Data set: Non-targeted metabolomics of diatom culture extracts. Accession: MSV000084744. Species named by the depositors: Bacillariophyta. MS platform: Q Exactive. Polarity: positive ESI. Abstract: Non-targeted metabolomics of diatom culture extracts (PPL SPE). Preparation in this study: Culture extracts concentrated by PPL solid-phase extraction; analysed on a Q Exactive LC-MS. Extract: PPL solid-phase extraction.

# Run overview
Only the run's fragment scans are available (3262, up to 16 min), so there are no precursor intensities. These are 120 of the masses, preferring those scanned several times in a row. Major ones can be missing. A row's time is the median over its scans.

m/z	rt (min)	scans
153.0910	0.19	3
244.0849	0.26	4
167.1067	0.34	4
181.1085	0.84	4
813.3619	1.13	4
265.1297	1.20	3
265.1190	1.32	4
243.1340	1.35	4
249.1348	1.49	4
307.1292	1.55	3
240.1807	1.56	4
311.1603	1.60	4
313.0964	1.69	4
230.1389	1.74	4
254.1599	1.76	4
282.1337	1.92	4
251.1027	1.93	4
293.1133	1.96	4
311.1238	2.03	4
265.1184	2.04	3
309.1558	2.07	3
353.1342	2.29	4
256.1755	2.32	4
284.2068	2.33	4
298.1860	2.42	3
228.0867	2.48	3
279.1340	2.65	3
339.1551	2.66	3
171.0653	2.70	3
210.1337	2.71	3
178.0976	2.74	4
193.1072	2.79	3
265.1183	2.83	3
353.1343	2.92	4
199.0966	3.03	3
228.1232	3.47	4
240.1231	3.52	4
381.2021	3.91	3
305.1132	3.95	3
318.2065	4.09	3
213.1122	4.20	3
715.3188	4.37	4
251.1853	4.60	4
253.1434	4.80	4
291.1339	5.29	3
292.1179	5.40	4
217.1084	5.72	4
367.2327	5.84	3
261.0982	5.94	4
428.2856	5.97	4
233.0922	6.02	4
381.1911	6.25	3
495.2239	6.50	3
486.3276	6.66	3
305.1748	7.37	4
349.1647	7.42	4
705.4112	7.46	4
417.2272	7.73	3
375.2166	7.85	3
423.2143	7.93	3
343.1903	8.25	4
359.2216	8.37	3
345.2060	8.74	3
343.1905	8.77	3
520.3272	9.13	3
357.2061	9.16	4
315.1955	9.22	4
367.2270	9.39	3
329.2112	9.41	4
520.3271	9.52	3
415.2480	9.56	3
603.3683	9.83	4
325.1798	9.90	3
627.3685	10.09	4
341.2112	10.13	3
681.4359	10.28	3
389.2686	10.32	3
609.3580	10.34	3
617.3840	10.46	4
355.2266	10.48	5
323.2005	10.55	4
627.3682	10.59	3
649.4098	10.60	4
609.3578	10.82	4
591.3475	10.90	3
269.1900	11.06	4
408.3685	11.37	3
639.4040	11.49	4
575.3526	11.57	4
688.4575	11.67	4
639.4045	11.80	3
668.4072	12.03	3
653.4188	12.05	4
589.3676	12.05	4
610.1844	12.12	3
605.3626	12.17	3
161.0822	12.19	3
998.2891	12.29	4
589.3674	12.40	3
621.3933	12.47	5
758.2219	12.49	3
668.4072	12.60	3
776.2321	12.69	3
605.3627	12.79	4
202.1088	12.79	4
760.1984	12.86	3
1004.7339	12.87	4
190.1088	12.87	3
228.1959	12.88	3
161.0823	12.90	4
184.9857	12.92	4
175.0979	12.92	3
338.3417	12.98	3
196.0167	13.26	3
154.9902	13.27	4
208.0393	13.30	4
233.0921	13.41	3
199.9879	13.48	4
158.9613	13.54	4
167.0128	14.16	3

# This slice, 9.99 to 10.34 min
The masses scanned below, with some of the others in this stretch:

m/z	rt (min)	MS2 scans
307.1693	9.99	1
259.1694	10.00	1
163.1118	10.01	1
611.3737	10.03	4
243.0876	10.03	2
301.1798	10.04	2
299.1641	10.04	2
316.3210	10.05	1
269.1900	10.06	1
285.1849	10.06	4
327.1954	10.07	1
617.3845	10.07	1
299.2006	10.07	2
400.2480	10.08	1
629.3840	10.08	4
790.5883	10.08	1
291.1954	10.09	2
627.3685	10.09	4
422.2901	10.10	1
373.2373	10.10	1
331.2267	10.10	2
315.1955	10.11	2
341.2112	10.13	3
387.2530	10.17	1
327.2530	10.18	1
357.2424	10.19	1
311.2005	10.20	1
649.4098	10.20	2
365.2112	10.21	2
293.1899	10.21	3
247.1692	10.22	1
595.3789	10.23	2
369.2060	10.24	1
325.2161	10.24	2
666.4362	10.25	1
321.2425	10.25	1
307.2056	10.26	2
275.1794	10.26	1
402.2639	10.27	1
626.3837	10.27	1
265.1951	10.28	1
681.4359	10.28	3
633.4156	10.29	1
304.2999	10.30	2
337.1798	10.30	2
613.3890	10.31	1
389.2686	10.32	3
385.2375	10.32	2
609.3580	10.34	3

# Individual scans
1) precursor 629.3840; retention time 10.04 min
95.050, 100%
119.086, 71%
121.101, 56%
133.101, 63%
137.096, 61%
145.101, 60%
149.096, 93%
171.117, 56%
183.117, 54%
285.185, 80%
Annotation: The ion is C40H53O6+. Estimated probability 0.97. Class: Prenol lipids.
Peak formulas, by exact mass:
- m/z 285.185 C19H25O2+
- m/z 183.117 C14H15+
- m/z 171.117 C13H15+
- m/z 137.096 C9H13O+
- m/z 119.086 C9H11+
- m/z 95.050 C6H7O+

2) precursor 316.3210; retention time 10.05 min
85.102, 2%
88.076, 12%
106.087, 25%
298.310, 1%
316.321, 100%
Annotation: The ion is C19H42NO2+. Estimated probability 1.00.
Peak formulas, by exact mass:
- m/z 316.321 C19H42NO2+ (precursor)
- m/z 85.102 C6H13+

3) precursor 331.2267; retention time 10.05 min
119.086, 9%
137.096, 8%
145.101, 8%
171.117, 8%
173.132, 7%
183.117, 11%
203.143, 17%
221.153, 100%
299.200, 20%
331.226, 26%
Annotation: The ion is C21H31O3+. Estimated probability 1.00.
Peak formulas, by exact mass:
- m/z 331.226 C21H31O3+ (precursor)
- m/z 221.153 C14H21O2+
- m/z 203.143 C14H19O+
- m/z 183.117 C14H15+
- m/z 173.132 C13H17+
- m/z 171.117 C13H15+
- m/z 137.096 C9H13O+
- m/z 119.086 C9H11+

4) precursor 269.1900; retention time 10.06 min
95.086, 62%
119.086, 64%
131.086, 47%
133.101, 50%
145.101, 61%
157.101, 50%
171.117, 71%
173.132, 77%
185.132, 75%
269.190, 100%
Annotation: The ion is C19H25O+. Estimated probability 1.00.
Peak formulas, by exact mass:
- m/z 269.190 C19H25O+ (precursor)
- m/z 185.132 C14H17+ (loss of C5H8O)
- m/z 173.132 C13H17+ (loss of C6H8O)
- m/z 171.117 C13H15+ (loss of C6H10O)
- m/z 157.101 C12H13+
- m/z 131.086 C10H11+
- m/z 119.086 C9H11+
- m/z 95.086 C7H11+

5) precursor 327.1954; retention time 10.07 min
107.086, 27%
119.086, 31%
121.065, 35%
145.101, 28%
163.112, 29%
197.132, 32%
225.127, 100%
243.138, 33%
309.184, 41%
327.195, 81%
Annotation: The ion is C21H27O3+. Estimated probability 1.00.
Peak formulas, by exact mass:
- m/z 327.195 C21H27O3+ (precursor)
- m/z 243.138 C16H19O2+ (loss of C5H8O)
- m/z 225.127 C16H17O+
- m/z 197.132 C15H17+
- m/z 163.112 C11H15O+
- m/z 121.065 C8H9O+
- m/z 119.086 C9H11+
- m/z 107.086 C8H11+

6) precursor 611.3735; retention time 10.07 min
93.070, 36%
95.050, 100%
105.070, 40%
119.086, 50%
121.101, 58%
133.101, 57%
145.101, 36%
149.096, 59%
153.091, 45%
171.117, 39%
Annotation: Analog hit: Astaxanthin | CC(C=CC=C(C)C=CC1C(C)C(=O)C(=O)CC1(C)C)=CC=CC=C(C)C=CC=C(C)C=CC1C(C)C(=O)C(=O)CC1(C)C | [M+H]+ | delta +13.9793 | +O -H2. 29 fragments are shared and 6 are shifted. So [M+H]+ of C40H50O5. The scaffold is a hypothesis.
Peak formulas, by exact mass:
- m/z 171.117 C13H15+
- m/z 119.086 C9H11+
- m/z 105.070 C8H9+
- m/z 95.050 C6H7O+
- m/z 93.070 C7H9+

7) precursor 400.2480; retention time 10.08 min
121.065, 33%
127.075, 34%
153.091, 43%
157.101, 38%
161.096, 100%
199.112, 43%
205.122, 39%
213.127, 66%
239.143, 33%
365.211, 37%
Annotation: Likely formula C24H30O4 ([M+NH4]+, ion C24H34NO4+). Estimated probability 0.94.
Peak formulas, by exact mass:
- m/z 365.211 C24H29O3+ (loss of H2O + NH3)
- m/z 239.143 C17H19O+
- m/z 213.127 C15H17O+
- m/z 205.122 C13H17O2+
- m/z 199.112 C14H15O+
- m/z 161.096 C11H13O+
- m/z 157.101 C12H13+
- m/z 153.091 C9H13O2+
- m/z 127.075 C7H11O2+
- m/z 121.065 C8H9O+

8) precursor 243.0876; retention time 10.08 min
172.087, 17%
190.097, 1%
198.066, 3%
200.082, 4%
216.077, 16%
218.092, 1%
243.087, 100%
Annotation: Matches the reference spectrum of lumichrome. Formula C12H10N4O2, ion [M+H]+, structure Cc1cc2nc3nc(O)nc(O)c3nc2cc1C. Compound class: Pteridines and derivatives.
Peak formulas, by exact mass:
- m/z 243.087 C12H11N4O2+ (precursor)
- m/z 216.077 C11H10N3O2+ (loss of HCN)
- m/z 200.082 C11H10N3O+ (loss of HNCO)
- m/z 198.066 C11H8N3O+ (loss of CH3NO)
- m/z 172.087 C10H10N3+ (loss of C2HNO2)

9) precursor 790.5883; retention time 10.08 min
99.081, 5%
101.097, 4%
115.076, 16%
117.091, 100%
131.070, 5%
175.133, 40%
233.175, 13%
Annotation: [M+NH4]+ of C39H80O14, probably CC(O)COC(C)COC(C)COC(C)COC(C)COC(C)COC(C)COC(C)COC(C)COC(C)COC(C)COC(C)COC(C)CO. Estimated probability 0.76. Class: Organooxygen compounds.
Chance of each structure for C39H80O14 [M+NH4]+:
- CC(O)COC(C)COC(C)COC(C)COC(C)COC(C)COC(C)COC(C)COC(C)COC(C)COC(C)COC(C)COC(C)CO (0.76)
- none of these (0.24)
Peak formulas, by exact mass:
- m/z 233.175 C12H25O4+
- m/z 175.133 C9H19O3+
- m/z 131.070 C6H11O3+
- m/z 117.091 C6H13O2+
- m/z 115.076 C6H11O2+
- m/z 101.097 C6H13O+
- m/z 99.081 C6H11O+

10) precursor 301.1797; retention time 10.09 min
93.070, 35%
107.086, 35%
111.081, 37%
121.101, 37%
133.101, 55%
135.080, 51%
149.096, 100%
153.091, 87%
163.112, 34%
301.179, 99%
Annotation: The ion is C19H25O3+. Estimated probability 1.00.
Peak formulas, by exact mass:
- m/z 301.179 C19H25O3+ (precursor)
- m/z 163.112 C11H15O+
- m/z 153.091 C9H13O2+
- m/z 111.081 C7H11O+
- m/z 107.086 C8H11+
- m/z 93.070 C7H9+

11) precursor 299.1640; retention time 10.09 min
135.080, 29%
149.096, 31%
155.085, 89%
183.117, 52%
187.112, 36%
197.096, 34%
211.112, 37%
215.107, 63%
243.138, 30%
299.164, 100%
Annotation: The ion is C19H23O3+. Estimated probability 1.00.
Peak formulas, by exact mass:
- m/z 299.164 C19H23O3+ (precursor)
- m/z 243.138 C16H19O2+ (loss of C3H4O)
- m/z 215.107 C14H15O2+ (loss of C5H8O)
- m/z 211.112 C15H15O+ (loss of C4H8O2)
- m/z 197.096 C14H13O+
- m/z 187.112 C13H15O+
- m/z 183.117 C14H15+
- m/z 155.085 C12H11+

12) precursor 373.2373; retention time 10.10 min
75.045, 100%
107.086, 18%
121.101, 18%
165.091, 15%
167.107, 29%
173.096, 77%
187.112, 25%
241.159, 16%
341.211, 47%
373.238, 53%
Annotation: The ion is C23H33O4+. Estimated probability 1.00.
Peak formulas, by exact mass:
- m/z 373.238 C23H33O4+ (precursor)
- m/z 341.211 C22H29O3+ (loss of CH4O)
- m/z 241.159 C17H21O+
- m/z 187.112 C13H15O+
- m/z 173.096 C12H13O+
- m/z 167.107 C10H15O2+
- m/z 165.091 C10H13O2+
- m/z 107.086 C8H11+
- m/z 75.045 C3H7O2+

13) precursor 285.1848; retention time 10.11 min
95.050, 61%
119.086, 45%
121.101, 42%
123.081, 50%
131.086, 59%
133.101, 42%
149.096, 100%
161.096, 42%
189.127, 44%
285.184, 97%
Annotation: The ion is C19H25O2+. Estimated probability 1.00.
Peak formulas, by exact mass:
- m/z 285.184 C19H25O2+ (precursor)
- m/z 189.127 C13H17O+ (loss of C6H8O)
- m/z 161.096 C11H13O+
- m/z 131.086 C10H11+
- m/z 119.086 C9H11+
- m/z 95.050 C6H7O+

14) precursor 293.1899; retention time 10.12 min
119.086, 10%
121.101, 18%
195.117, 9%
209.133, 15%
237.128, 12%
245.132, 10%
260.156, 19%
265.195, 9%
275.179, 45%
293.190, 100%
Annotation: The ion is C21H25O+. Estimated probability 0.91.
Peak formulas, by exact mass:
- m/z 293.190 C21H25O+ (precursor)
- m/z 275.179 C21H23+ (loss of H2O)
- m/z 265.195 C20H25+ (loss of CO)
- m/z 260.156 C20H20+•
- m/z 245.132 C19H17+
- m/z 237.128 C17H17O+ (loss of C4H8)
- m/z 209.133 C16H17+ (loss of C5H8O)
- m/z 195.117 C15H15+ (loss of C6H10O)
- m/z 119.086 C9H11+

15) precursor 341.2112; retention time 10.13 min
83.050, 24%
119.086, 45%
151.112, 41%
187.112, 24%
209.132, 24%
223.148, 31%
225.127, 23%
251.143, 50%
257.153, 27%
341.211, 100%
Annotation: The ion is C22H29O3+. Estimated probability 1.00.
Peak formulas, by exact mass:
- m/z 341.211 C22H29O3+ (precursor)
- m/z 257.153 C17H21O2+ (loss of C5H8O)
- m/z 251.143 C18H19O+ (loss of C4H10O2)
- m/z 225.127 C16H17O+
- m/z 223.148 C17H19+
- m/z 209.132 C16H17+
- m/z 187.112 C13H15O+
- m/z 151.112 C10H15O+
- m/z 119.086 C9H11+
- m/z 83.050 C5H7O+

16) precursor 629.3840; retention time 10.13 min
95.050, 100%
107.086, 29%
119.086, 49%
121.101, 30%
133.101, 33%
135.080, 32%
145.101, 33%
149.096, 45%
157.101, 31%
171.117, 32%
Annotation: The ion is C40H53O6+. Estimated probability 0.97. Class: Prenol lipids.
Peak formulas, by exact mass:
- m/z 171.117 C13H15+
- m/z 157.101 C12H13+
- m/z 119.086 C9H11+
- m/z 107.086 C8H11+
- m/z 95.050 C6H7O+

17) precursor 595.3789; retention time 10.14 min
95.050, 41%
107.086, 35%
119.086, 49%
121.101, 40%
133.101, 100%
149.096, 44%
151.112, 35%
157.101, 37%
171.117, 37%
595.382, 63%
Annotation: Tentative composition C40H51O4+. Estimated probability 0.88.
Peak formulas, by exact mass:
- m/z 595.382 C40H51O4+ (precursor)
- m/z 171.117 C13H15+
- m/z 157.101 C12H13+
- m/z 151.112 C10H15O+
- m/z 119.086 C9H11+
- m/z 107.086 C8H11+
- m/z 95.050 C6H7O+

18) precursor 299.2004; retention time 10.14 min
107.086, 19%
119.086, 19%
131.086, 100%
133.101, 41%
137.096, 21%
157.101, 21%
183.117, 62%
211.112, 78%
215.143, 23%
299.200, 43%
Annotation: The ion is C20H27O2+. Estimated probability 1.00.
Peak formulas, by exact mass:
- m/z 299.200 C20H27O2+ (precursor)
- m/z 215.143 C15H19O+ (loss of C5H8O)
- m/z 211.112 C15H15O+ (loss of C5H12O)
- m/z 183.117 C14H15+
- m/z 157.101 C12H13+
- m/z 137.096 C9H13O+
- m/z 131.086 C10H11+
- m/z 119.086 C9H11+
- m/z 107.086 C8H11+

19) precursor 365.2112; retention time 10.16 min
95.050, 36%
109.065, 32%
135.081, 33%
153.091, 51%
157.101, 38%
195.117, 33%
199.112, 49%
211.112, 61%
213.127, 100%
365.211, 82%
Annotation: The ion is C24H29O3+. Estimated probability 1.00.
Peak formulas, by exact mass:
- m/z 365.211 C24H29O3+ (precursor)
- m/z 213.127 C15H17O+
- m/z 211.112 C15H15O+
- m/z 199.112 C14H15O+
- m/z 195.117 C15H15+
- m/z 157.101 C12H13+
- m/z 153.091 C9H13O2+
- m/z 109.065 C7H9O+
- m/z 95.050 C6H7O+

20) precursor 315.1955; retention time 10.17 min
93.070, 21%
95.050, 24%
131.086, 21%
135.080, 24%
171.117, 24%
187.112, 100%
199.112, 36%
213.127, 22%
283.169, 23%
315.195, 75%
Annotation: Likely formula C20H26O3 ([M+H]+, ion C20H27O3+). Estimated probability 0.71.
Peak formulas, by exact mass:
- m/z 315.195 C20H27O3+ (precursor)
- m/z 283.169 C19H23O2+ (loss of CH4O)
- m/z 213.127 C15H17O+
- m/z 199.112 C14H15O+
- m/z 187.112 C13H15O+
- m/z 171.117 C13H15+
- m/z 131.086 C10H11+
- m/z 95.050 C6H7O+
- m/z 93.070 C7H9+

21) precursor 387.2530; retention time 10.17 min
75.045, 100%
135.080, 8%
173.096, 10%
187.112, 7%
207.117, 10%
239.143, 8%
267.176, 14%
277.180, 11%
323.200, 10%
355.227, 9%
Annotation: The ion is C24H35O4+. Estimated probability 0.97.
Peak formulas, by exact mass:
- m/z 355.227 C23H31O3+ (loss of CH4O)
- m/z 323.200 C22H27O2+
- m/z 277.180 C17H25O3+
- m/z 239.143 C17H19O+
- m/z 207.117 C16H15+
- m/z 187.112 C13H15O+
- m/z 173.096 C12H13O+
- m/z 75.045 C3H7O2+

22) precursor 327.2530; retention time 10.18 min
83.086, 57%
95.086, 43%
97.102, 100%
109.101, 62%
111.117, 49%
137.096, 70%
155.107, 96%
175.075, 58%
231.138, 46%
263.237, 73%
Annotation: Likely formula C19H34O4 ([M+H]+, ion C19H35O4+). Estimated probability 0.77.
Peak formulas, by exact mass:
- m/z 263.237 C18H31O+ (loss of CH2O2 + H2O)
- m/z 155.107 C9H15O2+
- m/z 137.096 C9H13O+
- m/z 111.117 C8H15+
- m/z 109.101 C8H13+
- m/z 97.102 C7H13+
- m/z 95.086 C7H11+
- m/z 83.086 C6H11+

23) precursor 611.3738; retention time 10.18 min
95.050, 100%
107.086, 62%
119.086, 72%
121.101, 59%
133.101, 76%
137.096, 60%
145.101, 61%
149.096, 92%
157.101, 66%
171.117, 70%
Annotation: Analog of Astaxanthin (CC(C=CC=C(C)C=CC1C(C)C(=O)C(=O)CC1(C)C)=CC=CC=C(C)C=CC=C(C)C=CC1C(C)C(=O)C(=O)CC1(C)C); mass difference +13.9793, +O -H2. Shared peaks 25, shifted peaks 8. Likely C40H50O5, observed as [M+H]+. Treat the relationship as a lead only.
Peak formulas, by exact mass:
- m/z 171.117 C13H15+
- m/z 157.101 C12H13+
- m/z 137.096 C9H13O+
- m/z 119.086 C9H11+
- m/z 107.086 C8H11+
- m/z 95.050 C6H7O+

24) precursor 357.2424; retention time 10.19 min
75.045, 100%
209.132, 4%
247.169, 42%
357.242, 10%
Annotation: The ion is C23H33O3+. Estimated probability 0.97.
Peak formulas, by exact mass:
- m/z 357.242 C23H33O3+ (precursor)
- m/z 247.169 C16H23O2+
- m/z 209.132 C16H17+
- m/z 75.045 C3H7O2+

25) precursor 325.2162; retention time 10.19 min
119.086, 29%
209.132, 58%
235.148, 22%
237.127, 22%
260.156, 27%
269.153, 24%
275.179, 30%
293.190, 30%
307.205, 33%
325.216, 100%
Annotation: The ion is C22H29O2+. Estimated probability 1.00.
Peak formulas, by exact mass:
- m/z 325.216 C22H29O2+ (precursor)
- m/z 293.190 C21H25O+ (loss of CH4O)
- m/z 275.179 C21H23+
- m/z 269.153 C18H21O2+ (loss of C4H8)
- m/z 260.156 C20H20+•
- m/z 237.127 C17H17O+ (loss of C5H12O)
- m/z 235.148 C18H19+ (loss of C4H10O2)
- m/z 209.132 C16H17+
- m/z 119.086 C9H11+

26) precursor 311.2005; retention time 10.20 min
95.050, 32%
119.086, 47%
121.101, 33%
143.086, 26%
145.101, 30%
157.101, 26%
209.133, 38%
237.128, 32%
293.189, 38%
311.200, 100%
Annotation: The ion is C21H27O2+. Estimated probability 1.00.
Peak formulas, by exact mass:
- m/z 311.200 C21H27O2+ (precursor)
- m/z 237.128 C17H17O+ (loss of C4H10O)
- m/z 209.133 C16H17+
- m/z 157.101 C12H13+
- m/z 143.086 C11H11+
- m/z 119.086 C9H11+
- m/z 95.050 C6H7O+

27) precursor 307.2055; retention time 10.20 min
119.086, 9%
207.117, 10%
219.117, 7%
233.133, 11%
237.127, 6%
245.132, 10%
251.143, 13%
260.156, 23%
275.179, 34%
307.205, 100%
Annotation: Tentative composition C22H27O+. Estimated probability 0.75.
Peak formulas, by exact mass:
- m/z 307.205 C22H27O+ (precursor)
- m/z 275.179 C21H23+ (loss of CH4O)
- m/z 260.156 C20H20+•
- m/z 251.143 C18H19O+ (loss of C4H8)
- m/z 245.132 C19H17+
- m/z 237.127 C17H17O+ (loss of C5H10)
- m/z 233.133 C18H17+ (loss of C4H10O)
- m/z 219.117 C17H15+ (loss of C5H12O)
- m/z 207.117 C16H15+
- m/z 119.086 C9H11+

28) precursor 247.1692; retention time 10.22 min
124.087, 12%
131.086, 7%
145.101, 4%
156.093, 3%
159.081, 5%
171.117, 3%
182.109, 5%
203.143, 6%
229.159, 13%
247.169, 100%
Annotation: The ion is C16H23O2+. Estimated probability 0.99.
Peak formulas, by exact mass:
- m/z 247.169 C16H23O2+ (precursor)
- m/z 229.159 C16H21O+ (loss of H2O)
- m/z 203.143 C14H19O+ (loss of C2H4O)
- m/z 182.109 C14H14+•
- m/z 171.117 C13H15+ (loss of C3H8O2)
- m/z 159.081 C11H11O+ (loss of C5H12O)
- m/z 156.093 C12H12+•
- m/z 131.086 C10H11+

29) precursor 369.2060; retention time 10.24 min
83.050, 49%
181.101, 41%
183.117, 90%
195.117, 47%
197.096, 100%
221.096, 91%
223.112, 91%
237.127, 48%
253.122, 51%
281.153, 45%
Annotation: The ion is C23H29O4+. Estimated probability 0.99.
Peak formulas, by exact mass:
- m/z 281.153 C19H21O2+ (loss of C4H8O2)
- m/z 253.122 C17H17O2+
- m/z 237.127 C17H17O+
- m/z 223.112 C16H15O+
- m/z 221.096 C16H13O+
- m/z 197.096 C14H13O+
- m/z 195.117 C15H15+
- m/z 183.117 C14H15+
- m/z 181.101 C14H13+
- m/z 83.050 C5H7O+

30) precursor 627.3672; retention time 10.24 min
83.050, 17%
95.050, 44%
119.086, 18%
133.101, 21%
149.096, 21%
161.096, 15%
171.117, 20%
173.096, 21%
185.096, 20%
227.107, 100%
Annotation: Fragments with one fitting formula: 171.117 C13H15+, 119.086 C9H11+, 95.050 C6H7O+. Tentative formulas, best first: C40H51O6+ 0.21. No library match.

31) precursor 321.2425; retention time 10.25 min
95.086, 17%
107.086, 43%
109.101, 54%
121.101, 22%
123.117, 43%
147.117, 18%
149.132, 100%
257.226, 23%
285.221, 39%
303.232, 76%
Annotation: The ion is C20H33O3+. Estimated probability 1.00. Class: Prenol lipids.
Peak formulas, by exact mass:
- m/z 303.232 C20H31O2+ (loss of H2O)
- m/z 285.221 C20H29O+ (loss of 2 H2O)
- m/z 257.226 C19H29+ (loss of CH2O2 + H2O)
- m/z 149.132 C11H17+
- m/z 147.117 C11H15+
- m/z 123.117 C9H15+
- m/z 109.101 C8H13+
- m/z 107.086 C8H11+
- m/z 95.086 C7H11+

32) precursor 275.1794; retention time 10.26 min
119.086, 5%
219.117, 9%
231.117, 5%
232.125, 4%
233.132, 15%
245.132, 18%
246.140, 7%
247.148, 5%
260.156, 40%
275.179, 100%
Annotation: Tentative composition C21H23+. This ion alone may not settle the call. Estimated probability 0.87.
Peak formulas, by exact mass:
- m/z 275.179 C21H23+ (precursor)
- m/z 260.156 C20H20+•
- m/z 247.148 C19H19+ (loss of C2H4)
- m/z 246.140 C19H18+•
- m/z 245.132 C19H17+ (loss of C2H6)
- m/z 233.132 C18H17+ (loss of C3H6)
- m/z 232.125 C18H16+•
- m/z 231.117 C18H15+ (loss of C3H8)
- m/z 219.117 C17H15+ (loss of C4H8)
- m/z 119.086 C9H11+

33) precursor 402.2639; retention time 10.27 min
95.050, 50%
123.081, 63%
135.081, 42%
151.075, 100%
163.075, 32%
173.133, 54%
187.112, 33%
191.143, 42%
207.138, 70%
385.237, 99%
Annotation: The ion is C24H36NO4+. Estimated probability 1.00.
Peak formulas, by exact mass:
- m/z 385.237 C24H33O4+ (loss of NH3)
- m/z 207.138 C13H19O2+
- m/z 191.143 C13H19O+
- m/z 187.112 C13H15O+
- m/z 173.133 C13H17+
- m/z 163.075 C10H11O2+
- m/z 151.075 C9H11O2+
- m/z 95.050 C6H7O+

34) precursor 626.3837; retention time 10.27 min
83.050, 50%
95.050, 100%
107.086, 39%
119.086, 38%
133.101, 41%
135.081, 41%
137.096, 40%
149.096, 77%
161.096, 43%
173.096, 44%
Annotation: Fragments with one fitting formula: 137.096 C9H13O+, 119.086 C9H11+, 107.086 C8H11+, 95.050 C6H7O+. No formula scored well. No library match.

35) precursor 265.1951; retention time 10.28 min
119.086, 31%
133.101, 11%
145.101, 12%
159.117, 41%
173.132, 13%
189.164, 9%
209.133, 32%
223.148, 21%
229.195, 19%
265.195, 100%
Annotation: The ion is C20H25+. Estimated probability 1.00.
Peak formulas, by exact mass:
- m/z 265.195 C20H25+ (precursor)
- m/z 223.148 C17H19+ (loss of C3H6)
- m/z 209.133 C16H17+ (loss of C4H8)
- m/z 189.164 C14H21+ (loss of C6H4)
- m/z 173.132 C13H17+ (loss of C7H8)
- m/z 159.117 C12H15+
- m/z 119.086 C9H11+

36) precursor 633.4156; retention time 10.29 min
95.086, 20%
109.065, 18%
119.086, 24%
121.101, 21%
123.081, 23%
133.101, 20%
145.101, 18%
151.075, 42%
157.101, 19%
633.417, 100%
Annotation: Tentative composition C40H57O6+. Estimated probability 0.64.
Peak formulas, by exact mass:
- m/z 633.417 C40H57O6+ (precursor)
- m/z 157.101 C12H13+
- m/z 151.075 C9H11O2+
- m/z 119.086 C9H11+
- m/z 109.065 C7H9O+
- m/z 95.086 C7H11+

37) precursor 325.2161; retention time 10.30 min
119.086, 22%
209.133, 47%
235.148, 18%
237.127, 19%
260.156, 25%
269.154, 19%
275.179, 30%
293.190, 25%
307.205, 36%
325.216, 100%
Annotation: The ion is C22H29O2+. Estimated probability 1.00.
Peak formulas, by exact mass:
- m/z 325.216 C22H29O2+ (precursor)
- m/z 307.205 C22H27O+ (loss of H2O)
- m/z 293.190 C21H25O+ (loss of CH4O)
- m/z 275.179 C21H23+
- m/z 269.154 C18H21O2+ (loss of C4H8)
- m/z 260.156 C20H20+•
- m/z 237.127 C17H17O+ (loss of C5H12O)
- m/z 235.148 C18H19+ (loss of C4H10O2)
- m/z 209.133 C16H17+
- m/z 119.086 C9H11+

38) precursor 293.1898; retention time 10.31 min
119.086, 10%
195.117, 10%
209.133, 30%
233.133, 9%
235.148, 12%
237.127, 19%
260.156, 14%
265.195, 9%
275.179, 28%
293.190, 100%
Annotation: The ion is C21H25O+. Estimated probability 0.91.
Peak formulas, by exact mass:
- m/z 293.190 C21H25O+ (precursor)
- m/z 275.179 C21H23+ (loss of H2O)
- m/z 265.195 C20H25+ (loss of CO)
- m/z 260.156 C20H20+•
- m/z 237.127 C17H17O+ (loss of C4H8)
- m/z 235.148 C18H19+ (loss of C3H6O)
- m/z 233.133 C18H17+ (loss of C3H8O)
- m/z 209.133 C16H17+ (loss of C5H8O)
- m/z 195.117 C15H15+ (loss of C6H10O)
- m/z 119.086 C9H11+

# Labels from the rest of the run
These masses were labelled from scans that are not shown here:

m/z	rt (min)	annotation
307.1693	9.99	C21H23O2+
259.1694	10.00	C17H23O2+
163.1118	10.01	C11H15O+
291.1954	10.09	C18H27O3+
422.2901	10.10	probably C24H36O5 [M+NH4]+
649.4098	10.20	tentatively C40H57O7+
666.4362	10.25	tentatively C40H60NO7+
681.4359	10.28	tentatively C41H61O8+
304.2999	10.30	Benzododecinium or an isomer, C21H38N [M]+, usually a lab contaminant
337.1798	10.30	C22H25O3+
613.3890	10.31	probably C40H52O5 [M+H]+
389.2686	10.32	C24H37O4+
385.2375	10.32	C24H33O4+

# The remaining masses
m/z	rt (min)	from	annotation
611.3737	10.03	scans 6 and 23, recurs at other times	probably C40H50O5 [M+H]+ (perhaps background, or a peak's tail)
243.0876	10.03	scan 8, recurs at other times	putatively lumichrome, C12H10N4O2 [M+H]+ (perhaps background, or a peak's tail)
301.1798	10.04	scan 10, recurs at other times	C19H25O3+ (perhaps background, or a peak's tail)
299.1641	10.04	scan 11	C19H23O3+
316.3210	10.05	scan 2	C19H42NO2+
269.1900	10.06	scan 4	C19H25O+
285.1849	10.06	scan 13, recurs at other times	C19H25O2+ (perhaps background, or a peak's tail)
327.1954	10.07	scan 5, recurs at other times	C21H27O3+ (perhaps background, or a peak's tail)
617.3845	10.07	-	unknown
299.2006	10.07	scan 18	C20H27O2+
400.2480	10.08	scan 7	probably C24H30O4 [M+NH4]+
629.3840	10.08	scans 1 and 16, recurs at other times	C40H53O6+ (perhaps background, or a peak's tail)
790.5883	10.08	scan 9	likely CC(O)COC(C)COC(C)COC(C)COC(C)COC(C)COC(C)COC(C)COC(C)COC(C)COC(C)COC(C)COC(C)CO, C39H80O14 [M+NH4]+, usually a lab contaminant
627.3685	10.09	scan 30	unknown
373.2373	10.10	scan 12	C23H33O4+
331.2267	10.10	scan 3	C21H31O3+
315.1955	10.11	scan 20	probably C20H26O3 [M+H]+
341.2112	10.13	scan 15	C22H29O3+
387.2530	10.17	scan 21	C24H35O4+
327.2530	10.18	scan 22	probably C19H34O4 [M+H]+
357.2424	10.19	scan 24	C23H33O3+
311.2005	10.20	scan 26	C21H27O2+
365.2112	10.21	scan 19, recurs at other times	C24H29O3+ (perhaps background, or a peak's tail)
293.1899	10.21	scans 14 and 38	C21H25O+
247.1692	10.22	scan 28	C16H23O2+
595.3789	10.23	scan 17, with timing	probably [M+H-H2O]+ of the molecule that gives 613.3890 (C40H52O5)
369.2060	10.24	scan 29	C23H29O4+
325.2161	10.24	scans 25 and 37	C22H29O2+
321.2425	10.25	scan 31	C20H33O3+
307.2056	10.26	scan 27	tentatively C22H27O+
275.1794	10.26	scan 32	tentatively C21H23+
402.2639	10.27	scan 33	C24H36NO4+
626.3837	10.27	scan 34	unknown
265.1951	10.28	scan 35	C20H25+
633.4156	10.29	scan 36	tentatively C40H57O6+
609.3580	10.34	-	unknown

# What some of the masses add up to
- At 10.31 min, 2 masses probably come from one molecule, C40H52O5: 613.3890 [M+H]+ and 595.3789 [M+H-H2O]+.